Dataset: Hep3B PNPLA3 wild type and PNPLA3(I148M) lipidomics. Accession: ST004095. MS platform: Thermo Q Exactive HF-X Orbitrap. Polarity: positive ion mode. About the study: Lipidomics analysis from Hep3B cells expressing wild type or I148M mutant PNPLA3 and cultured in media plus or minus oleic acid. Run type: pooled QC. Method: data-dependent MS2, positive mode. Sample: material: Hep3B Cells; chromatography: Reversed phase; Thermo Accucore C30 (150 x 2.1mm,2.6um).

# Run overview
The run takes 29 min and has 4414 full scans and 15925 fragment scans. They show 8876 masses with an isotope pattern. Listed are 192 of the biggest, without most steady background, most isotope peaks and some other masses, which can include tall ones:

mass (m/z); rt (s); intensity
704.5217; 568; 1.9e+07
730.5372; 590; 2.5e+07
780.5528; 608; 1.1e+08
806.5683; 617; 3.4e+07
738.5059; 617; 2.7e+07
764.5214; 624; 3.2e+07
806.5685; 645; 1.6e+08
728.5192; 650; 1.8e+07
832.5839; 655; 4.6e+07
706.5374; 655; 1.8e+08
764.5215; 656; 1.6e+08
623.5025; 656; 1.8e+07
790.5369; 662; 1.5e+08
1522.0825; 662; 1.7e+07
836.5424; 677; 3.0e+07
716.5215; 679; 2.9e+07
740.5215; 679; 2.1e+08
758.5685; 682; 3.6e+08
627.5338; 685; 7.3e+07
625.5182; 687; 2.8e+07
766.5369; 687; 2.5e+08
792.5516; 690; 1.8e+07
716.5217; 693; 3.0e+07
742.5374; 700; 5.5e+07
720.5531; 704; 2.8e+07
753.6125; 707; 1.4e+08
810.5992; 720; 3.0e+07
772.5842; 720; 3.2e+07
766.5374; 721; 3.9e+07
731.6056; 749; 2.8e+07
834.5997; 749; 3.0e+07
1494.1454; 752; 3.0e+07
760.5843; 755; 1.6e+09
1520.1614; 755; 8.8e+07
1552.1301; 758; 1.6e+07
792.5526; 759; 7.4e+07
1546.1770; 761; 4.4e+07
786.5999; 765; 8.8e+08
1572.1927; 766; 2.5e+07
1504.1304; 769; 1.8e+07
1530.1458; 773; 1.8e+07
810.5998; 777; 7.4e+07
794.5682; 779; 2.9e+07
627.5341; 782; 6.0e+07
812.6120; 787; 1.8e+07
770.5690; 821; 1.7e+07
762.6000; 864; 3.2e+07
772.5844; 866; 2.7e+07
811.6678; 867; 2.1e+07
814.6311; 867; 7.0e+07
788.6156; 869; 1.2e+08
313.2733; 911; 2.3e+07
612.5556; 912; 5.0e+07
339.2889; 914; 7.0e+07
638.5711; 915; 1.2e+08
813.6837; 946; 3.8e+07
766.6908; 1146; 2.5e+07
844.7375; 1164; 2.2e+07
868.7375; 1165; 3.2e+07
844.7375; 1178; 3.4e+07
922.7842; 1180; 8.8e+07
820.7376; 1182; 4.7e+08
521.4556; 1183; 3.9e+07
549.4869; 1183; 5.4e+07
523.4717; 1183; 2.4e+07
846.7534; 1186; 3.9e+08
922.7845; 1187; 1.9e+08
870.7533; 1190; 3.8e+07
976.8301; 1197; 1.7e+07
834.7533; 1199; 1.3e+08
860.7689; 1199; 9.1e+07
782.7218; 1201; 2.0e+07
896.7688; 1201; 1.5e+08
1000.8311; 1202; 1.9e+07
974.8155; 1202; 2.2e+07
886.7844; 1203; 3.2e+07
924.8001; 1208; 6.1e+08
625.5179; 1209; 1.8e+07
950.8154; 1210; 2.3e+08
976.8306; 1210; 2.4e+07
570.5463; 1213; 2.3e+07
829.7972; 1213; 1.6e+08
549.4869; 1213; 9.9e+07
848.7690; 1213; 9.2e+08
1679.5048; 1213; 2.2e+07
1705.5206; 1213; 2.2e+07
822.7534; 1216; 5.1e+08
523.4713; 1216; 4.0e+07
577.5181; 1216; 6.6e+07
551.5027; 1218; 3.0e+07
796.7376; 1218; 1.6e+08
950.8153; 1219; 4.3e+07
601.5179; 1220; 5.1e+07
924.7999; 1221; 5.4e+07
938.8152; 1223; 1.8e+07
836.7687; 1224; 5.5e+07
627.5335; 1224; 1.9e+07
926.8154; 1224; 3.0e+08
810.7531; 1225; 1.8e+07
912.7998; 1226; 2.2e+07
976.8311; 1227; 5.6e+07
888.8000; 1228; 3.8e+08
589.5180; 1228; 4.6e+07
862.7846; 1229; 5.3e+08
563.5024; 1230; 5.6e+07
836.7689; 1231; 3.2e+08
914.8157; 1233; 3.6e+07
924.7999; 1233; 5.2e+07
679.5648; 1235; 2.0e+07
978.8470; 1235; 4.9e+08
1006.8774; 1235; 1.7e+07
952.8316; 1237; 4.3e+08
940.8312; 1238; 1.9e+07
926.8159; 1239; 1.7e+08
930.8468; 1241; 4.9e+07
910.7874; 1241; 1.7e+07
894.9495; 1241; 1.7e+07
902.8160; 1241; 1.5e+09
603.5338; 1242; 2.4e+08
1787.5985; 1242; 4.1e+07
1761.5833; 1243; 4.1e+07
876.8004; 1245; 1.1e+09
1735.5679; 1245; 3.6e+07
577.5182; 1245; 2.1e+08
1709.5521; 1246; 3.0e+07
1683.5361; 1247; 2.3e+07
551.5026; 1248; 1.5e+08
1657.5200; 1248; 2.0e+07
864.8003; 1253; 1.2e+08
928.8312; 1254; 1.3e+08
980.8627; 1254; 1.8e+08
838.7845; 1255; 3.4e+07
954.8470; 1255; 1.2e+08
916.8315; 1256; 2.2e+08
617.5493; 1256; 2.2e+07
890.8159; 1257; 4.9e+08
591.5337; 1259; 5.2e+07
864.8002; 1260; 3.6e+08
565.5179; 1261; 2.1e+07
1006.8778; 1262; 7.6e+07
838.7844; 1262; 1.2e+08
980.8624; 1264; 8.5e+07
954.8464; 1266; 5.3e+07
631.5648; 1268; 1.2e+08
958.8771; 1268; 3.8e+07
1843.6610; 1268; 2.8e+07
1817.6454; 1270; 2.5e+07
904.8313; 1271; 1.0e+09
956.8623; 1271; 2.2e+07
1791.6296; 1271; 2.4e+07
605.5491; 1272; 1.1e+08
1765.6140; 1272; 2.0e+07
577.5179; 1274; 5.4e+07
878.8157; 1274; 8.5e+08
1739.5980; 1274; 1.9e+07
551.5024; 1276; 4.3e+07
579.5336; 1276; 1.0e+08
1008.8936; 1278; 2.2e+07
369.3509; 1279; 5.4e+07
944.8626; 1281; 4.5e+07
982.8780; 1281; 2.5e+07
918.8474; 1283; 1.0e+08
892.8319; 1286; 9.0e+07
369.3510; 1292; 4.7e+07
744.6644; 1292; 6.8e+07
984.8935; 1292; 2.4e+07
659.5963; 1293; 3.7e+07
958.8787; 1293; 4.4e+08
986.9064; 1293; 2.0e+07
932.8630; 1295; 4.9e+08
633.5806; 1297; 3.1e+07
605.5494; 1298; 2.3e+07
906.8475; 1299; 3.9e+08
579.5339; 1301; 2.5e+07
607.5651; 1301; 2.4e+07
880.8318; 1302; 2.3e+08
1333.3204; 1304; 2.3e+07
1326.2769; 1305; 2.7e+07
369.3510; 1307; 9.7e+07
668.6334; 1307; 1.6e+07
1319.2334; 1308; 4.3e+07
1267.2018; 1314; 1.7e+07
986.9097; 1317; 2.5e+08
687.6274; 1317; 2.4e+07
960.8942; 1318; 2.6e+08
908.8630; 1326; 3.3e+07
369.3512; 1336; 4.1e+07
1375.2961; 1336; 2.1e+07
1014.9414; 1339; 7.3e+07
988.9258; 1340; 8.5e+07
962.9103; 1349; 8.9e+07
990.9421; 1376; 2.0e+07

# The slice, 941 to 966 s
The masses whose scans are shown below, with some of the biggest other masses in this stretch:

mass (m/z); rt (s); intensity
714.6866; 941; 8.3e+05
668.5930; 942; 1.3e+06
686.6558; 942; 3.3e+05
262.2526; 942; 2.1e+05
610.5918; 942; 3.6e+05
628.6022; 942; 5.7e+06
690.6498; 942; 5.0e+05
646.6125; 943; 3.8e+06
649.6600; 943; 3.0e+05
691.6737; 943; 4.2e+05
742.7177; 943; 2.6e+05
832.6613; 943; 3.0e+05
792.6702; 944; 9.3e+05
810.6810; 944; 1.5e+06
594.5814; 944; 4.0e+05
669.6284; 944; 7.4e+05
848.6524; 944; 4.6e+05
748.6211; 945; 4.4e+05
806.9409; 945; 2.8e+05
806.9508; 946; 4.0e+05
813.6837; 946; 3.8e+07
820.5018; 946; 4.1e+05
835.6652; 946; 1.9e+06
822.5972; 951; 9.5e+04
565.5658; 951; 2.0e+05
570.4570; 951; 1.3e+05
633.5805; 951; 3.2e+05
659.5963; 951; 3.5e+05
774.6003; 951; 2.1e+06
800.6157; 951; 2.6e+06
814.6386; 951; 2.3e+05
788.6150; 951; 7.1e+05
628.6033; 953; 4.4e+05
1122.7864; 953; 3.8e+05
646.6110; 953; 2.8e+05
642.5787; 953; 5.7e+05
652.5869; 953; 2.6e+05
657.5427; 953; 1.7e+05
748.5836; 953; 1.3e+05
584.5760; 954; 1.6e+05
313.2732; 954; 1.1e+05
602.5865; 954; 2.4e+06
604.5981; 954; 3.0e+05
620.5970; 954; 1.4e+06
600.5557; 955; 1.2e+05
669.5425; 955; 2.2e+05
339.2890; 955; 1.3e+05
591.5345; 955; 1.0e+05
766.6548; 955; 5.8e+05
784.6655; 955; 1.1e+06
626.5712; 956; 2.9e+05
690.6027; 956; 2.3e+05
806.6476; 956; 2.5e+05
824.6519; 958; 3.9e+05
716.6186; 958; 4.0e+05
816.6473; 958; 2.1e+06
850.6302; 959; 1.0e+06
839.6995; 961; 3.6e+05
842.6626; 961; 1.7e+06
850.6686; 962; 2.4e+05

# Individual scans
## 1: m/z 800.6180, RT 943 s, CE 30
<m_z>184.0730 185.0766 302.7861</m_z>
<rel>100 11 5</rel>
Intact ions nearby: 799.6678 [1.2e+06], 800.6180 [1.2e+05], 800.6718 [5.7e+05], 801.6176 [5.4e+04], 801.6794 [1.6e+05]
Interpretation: C45H87NO8P+; most likely C45H86NO8P as [M+H]+. No structure assigned. Class: Glycerophospholipids.
Assigned peaks: 184.0730 = C5H15NO4P+

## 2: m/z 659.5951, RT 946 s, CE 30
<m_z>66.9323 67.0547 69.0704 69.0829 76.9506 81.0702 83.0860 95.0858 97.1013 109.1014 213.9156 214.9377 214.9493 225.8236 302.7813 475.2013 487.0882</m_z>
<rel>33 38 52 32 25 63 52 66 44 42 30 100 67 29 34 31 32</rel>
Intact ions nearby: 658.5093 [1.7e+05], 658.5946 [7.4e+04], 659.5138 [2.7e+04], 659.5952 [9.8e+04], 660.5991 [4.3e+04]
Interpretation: The ion is C43H79O4+. This scan alone may not settle the call. Some main peaks are unassigned, so the spectrum may be mixed.

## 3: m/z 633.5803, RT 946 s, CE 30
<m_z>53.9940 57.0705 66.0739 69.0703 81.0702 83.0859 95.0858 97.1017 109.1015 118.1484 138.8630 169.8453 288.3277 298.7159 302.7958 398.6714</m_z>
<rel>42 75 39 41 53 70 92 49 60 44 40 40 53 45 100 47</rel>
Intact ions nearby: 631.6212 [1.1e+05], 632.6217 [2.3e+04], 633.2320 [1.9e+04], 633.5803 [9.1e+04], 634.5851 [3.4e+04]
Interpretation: Ion formula probably C41H77O4+. Some main peaks are unassigned, so the spectrum may be mixed.

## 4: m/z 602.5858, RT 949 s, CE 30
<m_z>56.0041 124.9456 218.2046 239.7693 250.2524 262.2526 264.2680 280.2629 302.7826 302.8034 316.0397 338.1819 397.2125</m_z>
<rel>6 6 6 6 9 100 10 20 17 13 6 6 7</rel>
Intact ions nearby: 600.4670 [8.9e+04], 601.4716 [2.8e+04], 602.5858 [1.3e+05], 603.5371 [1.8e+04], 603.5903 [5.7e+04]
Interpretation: Tentatively the lipid Cer 40:2;O2 (C40H77NO3, [M+H-H2O]+).
Assigned peaks: 262.2526 = C18H32N+

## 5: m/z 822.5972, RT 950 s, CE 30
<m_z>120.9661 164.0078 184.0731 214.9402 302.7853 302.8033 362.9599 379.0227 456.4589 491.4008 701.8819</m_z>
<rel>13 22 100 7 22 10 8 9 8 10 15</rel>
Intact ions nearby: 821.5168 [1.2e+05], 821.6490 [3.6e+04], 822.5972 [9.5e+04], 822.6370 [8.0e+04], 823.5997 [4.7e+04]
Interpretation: Appears at about the same time as scan 1, and the two masses fit one molecule, C45H86NO8P, as [M+H]+ there and [M+Na]+ here. That would make the ion C45H86NNaO8P+.
Assigned peaks: 164.0078 = C2H8NNaO4P+

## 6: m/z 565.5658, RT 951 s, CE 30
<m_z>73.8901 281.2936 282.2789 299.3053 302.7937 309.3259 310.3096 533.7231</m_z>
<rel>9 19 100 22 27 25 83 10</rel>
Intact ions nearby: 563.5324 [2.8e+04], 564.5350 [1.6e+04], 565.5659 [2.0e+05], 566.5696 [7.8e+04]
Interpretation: Likely N-[2-(hexadecanoylamino)ethyl]octadecanamide, CCCCCCCCCCCCCCCCCC(=O)NCCNC(=O)CCCCCCCCCCCCCCC or a close isomer (C36H72N2O2, [M+H]+).

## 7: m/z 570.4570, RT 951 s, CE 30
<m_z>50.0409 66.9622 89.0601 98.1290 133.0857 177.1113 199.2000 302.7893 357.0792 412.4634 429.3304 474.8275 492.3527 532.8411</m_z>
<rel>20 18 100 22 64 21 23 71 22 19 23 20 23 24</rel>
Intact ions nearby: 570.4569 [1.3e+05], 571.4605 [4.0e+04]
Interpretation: Ion formula probably C29H64NO9+. This spectrum alone may not be enough to confirm it. Some main peaks are unassigned, so the spectrum may be mixed.

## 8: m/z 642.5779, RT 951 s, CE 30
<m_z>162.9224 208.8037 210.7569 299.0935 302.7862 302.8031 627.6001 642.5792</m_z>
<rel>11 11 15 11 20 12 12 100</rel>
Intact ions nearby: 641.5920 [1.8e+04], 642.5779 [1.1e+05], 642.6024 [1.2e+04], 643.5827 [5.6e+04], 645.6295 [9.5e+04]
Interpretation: Likely inorganic or metal-containing ion.

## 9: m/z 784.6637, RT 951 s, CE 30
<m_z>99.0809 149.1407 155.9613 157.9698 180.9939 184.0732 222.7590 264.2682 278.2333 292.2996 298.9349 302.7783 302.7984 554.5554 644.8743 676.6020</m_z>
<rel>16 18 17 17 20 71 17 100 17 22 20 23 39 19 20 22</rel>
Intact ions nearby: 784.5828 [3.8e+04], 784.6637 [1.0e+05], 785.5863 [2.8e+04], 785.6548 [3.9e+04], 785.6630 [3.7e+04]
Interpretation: hexosylceramide; HexCer 18:1;O2/22:0; C46H89NO8; [M+H]+.
Assigned peaks: 99.0809 = C6H11O+ | 264.2682 = C18H34N+ | 278.2333 = C14H32NO4+ | 292.2996 = C20H38N+ | 676.6020 = C43H80O5+•

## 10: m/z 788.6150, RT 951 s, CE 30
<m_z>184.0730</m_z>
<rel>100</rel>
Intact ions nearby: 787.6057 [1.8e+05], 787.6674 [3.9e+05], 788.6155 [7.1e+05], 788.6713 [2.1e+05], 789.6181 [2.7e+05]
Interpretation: [M+H]+ of PC 36:1, C44H86NO8P (rule-based lipid annotation). Sum composition; the individual chains are not resolved.
Assigned peaks: 184.0730 = C5H15NO4P+

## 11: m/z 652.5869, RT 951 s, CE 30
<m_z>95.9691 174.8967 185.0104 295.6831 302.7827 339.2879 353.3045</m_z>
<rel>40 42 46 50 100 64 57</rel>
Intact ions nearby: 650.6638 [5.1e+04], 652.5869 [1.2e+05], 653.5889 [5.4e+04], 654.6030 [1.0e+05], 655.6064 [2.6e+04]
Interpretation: Ion formula probably C40H78NO5+. Some main peaks are unassigned, so the spectrum may be mixed.

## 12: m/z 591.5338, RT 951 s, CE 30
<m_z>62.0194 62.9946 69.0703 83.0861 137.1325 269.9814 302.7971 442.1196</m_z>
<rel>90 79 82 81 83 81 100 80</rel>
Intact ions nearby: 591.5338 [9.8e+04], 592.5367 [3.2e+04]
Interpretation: Ion formula probably C38H71O4+. Some main peaks are unassigned, so the spectrum may be mixed.

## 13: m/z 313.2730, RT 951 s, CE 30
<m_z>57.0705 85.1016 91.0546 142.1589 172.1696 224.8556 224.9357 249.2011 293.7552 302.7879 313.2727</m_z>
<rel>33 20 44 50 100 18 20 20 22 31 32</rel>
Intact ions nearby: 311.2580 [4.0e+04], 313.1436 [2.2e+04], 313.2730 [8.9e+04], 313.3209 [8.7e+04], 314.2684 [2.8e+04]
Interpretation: Formula: undetermined. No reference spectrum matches. The spectrum may be mixed.

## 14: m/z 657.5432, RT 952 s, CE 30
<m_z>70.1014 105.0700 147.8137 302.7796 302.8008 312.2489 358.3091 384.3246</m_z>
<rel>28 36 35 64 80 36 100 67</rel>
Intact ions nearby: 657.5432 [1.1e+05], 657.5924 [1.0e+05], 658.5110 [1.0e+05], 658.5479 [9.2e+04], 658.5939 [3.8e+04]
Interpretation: Ion formula probably C40H74NaO5+. This ion alone may not settle the call. Some main peaks are unassigned, so the spectrum may be mixed.

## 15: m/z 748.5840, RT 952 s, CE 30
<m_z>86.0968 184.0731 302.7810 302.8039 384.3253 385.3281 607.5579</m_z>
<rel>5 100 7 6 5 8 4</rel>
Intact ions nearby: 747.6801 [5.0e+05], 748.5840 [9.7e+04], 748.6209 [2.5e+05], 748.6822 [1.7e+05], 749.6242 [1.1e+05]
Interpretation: [M+H]+ of PC 33:0, C41H82NO8P.
Assigned peaks: 86.0968 = C5H12N+ | 184.0731 = C5H15NO4P+

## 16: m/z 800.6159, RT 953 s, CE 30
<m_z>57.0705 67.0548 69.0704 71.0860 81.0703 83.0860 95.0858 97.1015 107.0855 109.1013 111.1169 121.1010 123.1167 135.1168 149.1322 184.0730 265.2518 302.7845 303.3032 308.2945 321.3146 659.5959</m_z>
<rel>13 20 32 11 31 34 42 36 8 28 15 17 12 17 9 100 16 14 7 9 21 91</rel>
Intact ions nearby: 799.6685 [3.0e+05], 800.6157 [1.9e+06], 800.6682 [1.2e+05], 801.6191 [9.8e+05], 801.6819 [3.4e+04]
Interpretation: The ion is C45H87NO8P+. Class: Glycerophospholipids.
Assigned peaks: 57.0705 = C4H9+ | 67.0548 = C5H7+ | 69.0704 = C5H9+ | 71.0860 = C5H11+ | 81.0703 = C6H9+ | 83.0860 = C6H11+ | 95.0858 = C7H11+ | 97.1015 = C7H13+ | 107.0855 = C8H11+ | 109.1013 = C8H13+ | 111.1169 = C8H15+ | 121.1010 = C9H13+ | 123.1167 = C9H15+ | 135.1168 = C10H15+ | 149.1322 = C11H17+ | 184.0730 = C5H15NO4P+ | 308.2945 = C20H38NO+

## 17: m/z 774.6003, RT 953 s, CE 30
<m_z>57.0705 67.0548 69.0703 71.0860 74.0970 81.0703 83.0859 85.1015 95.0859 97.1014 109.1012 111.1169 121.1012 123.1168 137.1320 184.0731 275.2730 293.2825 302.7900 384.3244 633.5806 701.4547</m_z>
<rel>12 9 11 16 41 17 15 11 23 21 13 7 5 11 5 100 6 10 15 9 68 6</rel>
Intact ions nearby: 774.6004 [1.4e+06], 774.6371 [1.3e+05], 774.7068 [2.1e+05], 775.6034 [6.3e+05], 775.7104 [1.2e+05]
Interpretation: The ion is C43H85NO8P+. Class: Glycerophospholipids.
Assigned peaks: 57.0705 = C4H9+ | 67.0548 = C5H7+ | 69.0703 = C5H9+ | 71.0860 = C5H11+ | 74.0970 = C4H12N+ | 81.0703 = C6H9+ | 83.0859 = C6H11+ | 85.1015 = C6H13+ | 95.0859 = C7H11+ | 97.1014 = C7H13+ | 109.1012 = C8H13+ | 111.1169 = C8H15+ | 121.1012 = C9H13+ | 123.1168 = C9H15+ | 137.1320 = C10H17+ | 184.0731 = C5H15NO4P+ | 275.2730 = C20H35+

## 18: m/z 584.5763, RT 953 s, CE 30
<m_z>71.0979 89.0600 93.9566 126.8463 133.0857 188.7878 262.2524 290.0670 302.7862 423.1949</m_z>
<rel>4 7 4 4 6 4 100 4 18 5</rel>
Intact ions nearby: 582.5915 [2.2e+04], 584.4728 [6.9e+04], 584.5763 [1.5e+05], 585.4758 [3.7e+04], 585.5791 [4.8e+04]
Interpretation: Ion formula probably C40H74NO+. This ion alone may not settle the call.

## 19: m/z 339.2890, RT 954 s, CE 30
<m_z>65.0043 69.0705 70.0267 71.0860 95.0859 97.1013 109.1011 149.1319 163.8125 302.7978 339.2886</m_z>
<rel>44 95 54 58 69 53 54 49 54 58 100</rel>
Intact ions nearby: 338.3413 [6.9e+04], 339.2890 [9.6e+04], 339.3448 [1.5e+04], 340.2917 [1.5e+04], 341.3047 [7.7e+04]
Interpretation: The ion is C21H39O3+.
Assigned peaks: 69.0705 = C5H9+ | 71.0860 = C5H11+ | 95.0859 = C7H11+ | 97.1013 = C7H13+ | 109.1011 = C8H13+ | 149.1319 = C11H17+ | 339.2886 = C21H39O3+ (precursor)

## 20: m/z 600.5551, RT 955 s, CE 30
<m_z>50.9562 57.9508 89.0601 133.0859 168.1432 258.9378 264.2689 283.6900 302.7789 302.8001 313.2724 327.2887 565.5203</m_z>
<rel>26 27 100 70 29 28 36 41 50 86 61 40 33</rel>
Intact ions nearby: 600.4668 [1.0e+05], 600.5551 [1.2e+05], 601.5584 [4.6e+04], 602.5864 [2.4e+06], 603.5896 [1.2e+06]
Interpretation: Ion formula probably C36H74NO5+.

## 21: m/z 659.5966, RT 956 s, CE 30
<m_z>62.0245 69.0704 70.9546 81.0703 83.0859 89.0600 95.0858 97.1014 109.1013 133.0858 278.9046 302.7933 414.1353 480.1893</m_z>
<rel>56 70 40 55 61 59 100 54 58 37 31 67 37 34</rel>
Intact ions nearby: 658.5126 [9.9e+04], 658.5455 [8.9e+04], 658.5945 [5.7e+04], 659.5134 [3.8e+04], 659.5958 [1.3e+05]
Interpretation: C43H79O4+; most likely C43H80O5 as [M+H-H2O]+. No structure assigned.
Assigned peaks: 69.0704 = C5H9+ | 81.0703 = C6H9+ | 83.0859 = C6H11+ | 95.0858 = C7H11+ | 97.1014 = C7H13+ | 109.1013 = C8H13+

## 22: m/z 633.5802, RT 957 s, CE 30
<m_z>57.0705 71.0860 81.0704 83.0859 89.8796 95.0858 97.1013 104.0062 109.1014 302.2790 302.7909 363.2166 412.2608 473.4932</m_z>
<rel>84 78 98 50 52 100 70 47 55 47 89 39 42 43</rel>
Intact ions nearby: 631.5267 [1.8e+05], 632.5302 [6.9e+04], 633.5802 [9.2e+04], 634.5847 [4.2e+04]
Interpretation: C41H77O4+; most likely C41H78O5 as [M+H-H2O]+. No structure assigned.
Assigned peaks: 57.0705 = C4H9+ | 71.0860 = C5H11+ | 81.0704 = C6H9+ | 83.0859 = C6H11+ | 95.0858 = C7H11+ | 97.1013 = C7H13+ | 109.1014 = C8H13+

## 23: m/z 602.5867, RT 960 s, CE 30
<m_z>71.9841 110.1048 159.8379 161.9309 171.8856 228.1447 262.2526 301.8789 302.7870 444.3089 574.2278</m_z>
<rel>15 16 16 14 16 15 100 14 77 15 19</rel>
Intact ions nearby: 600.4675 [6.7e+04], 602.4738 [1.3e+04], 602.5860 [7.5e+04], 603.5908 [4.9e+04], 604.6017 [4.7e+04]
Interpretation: Tentatively the lipid Cer 40:2;O2 (C40H77NO3, [M+H-H2O]+). Some main peaks are unassigned, so the spectrum may be mixed.

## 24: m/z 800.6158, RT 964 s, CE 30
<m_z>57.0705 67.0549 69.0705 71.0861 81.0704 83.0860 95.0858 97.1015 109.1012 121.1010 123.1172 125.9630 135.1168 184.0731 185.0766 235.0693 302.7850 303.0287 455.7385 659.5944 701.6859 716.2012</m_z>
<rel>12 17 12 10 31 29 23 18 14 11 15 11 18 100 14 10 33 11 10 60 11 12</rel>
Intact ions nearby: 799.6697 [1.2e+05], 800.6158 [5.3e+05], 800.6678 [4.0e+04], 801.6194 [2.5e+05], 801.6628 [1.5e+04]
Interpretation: The ion is C45H87NO8P+. Class: Glycerophospholipids.
Assigned peaks: 57.0705 = C4H9+ | 67.0549 = C5H7+ | 69.0705 = C5H9+ | 71.0861 = C5H11+ | 81.0704 = C6H9+ | 83.0860 = C6H11+ | 95.0858 = C7H11+ | 97.1015 = C7H13+ | 109.1012 = C8H13+ | 121.1010 = C9H13+ | 123.1172 = C9H15+ | 135.1168 = C10H15+ | 184.0731 = C5H15NO4P+

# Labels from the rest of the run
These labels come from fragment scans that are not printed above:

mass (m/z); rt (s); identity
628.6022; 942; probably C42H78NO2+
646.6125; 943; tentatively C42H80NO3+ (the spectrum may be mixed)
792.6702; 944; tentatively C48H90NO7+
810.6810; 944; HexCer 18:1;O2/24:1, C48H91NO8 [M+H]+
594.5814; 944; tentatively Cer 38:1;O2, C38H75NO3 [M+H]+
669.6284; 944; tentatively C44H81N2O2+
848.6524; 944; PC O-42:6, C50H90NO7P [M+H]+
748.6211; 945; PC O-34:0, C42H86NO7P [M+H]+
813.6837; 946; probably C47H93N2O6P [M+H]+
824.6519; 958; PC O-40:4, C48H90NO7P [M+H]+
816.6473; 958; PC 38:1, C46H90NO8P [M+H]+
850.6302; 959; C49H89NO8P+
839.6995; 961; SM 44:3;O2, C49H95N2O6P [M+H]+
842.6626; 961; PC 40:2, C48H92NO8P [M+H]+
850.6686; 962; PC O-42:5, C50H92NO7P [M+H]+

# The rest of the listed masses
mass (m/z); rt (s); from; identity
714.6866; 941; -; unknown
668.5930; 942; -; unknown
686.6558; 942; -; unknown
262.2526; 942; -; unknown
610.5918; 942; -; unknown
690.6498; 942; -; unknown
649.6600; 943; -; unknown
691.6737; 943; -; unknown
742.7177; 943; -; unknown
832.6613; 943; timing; probably [M+Na]+ of the molecule that gives 810.6810 (HexCer 18:1;O2/24:1)
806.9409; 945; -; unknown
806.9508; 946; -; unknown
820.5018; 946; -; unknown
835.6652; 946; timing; probably [M+Na]+ of the molecule that gives 813.6837 (C47H93N2O6P)
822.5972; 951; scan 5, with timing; probably [M+Na]+ of the molecule that gives 800.6157 (C45H86NO8P)
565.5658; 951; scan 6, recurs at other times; likely N-[2-(hexadecanoylamino)ethyl]octadecanamide or an isomer, C36H72N2O2 [M+H]+, usually a lab contaminant (perhaps background, or a peak's tail)
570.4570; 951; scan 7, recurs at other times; tentatively C29H64NO9+ (the spectrum may be mixed) (perhaps background, or a peak's tail)
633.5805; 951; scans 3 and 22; probably C41H78O5 [M+H-H2O]+
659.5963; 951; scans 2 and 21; probably C43H80O5 [M+H-H2O]+
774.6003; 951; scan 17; C43H85NO8P+
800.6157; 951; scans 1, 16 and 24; probably C45H86NO8P [M+H]+
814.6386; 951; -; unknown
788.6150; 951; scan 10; PC 36:1, C44H86NO8P [M+H]+
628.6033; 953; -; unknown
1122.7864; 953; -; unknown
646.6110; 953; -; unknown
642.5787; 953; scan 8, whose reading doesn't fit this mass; unknown
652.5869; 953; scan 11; tentatively C40H78NO5+ (the spectrum may be mixed)
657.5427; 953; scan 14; tentatively C40H74NaO5+ (the spectrum may be mixed)
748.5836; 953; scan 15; PC 33:0, C41H82NO8P [M+H]+
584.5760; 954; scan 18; tentatively C40H74NO+
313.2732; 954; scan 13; unknown
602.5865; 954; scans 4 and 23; tentatively Cer 40:2;O2, C40H77NO3 [M+H-H2O]+
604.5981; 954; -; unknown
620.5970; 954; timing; probably [M+H]+ of the molecule that gives 602.5865 (tentatively Cer 40:2;O2)
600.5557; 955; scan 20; tentatively C36H74NO5+
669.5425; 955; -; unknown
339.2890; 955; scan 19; C21H39O3+
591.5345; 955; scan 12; tentatively C38H71O4+ (the spectrum may be mixed)
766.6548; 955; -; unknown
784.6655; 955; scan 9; HexCer 18:1;O2/22:0, C46H89NO8 [M+H]+
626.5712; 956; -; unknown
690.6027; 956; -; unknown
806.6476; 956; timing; probably [M+Na]+ of the molecule that gives 784.6655 (HexCer 18:1;O2/22:0)
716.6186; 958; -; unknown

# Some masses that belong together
- At 944 s, 2 masses probably come from one molecule, HexCer 18:1;O2/24:1 (C48H91NO8): 810.6810 [M+H]+ and 832.6613 [M+Na]+.
- At 946 s, 2 masses probably come from one molecule, C47H93N2O6P: 813.6837 [M+H]+ and 835.6652 [M+Na]+.
- At 951 s, 2 masses probably come from one molecule, C45H86NO8P: 800.6157 [M+H]+ and 822.5972 [M+Na]+.
- At 954 s, 2 masses probably come from one molecule, tentatively Cer 40:2;O2 (C40H77NO3): 602.5865 [M+H-H2O]+ and 620.5970 [M+H]+.
- At 955 s, 2 masses probably come from one molecule, HexCer 18:1;O2/22:0 (C46H89NO8): 784.6655 [M+H]+ and 806.6476 [M+Na]+.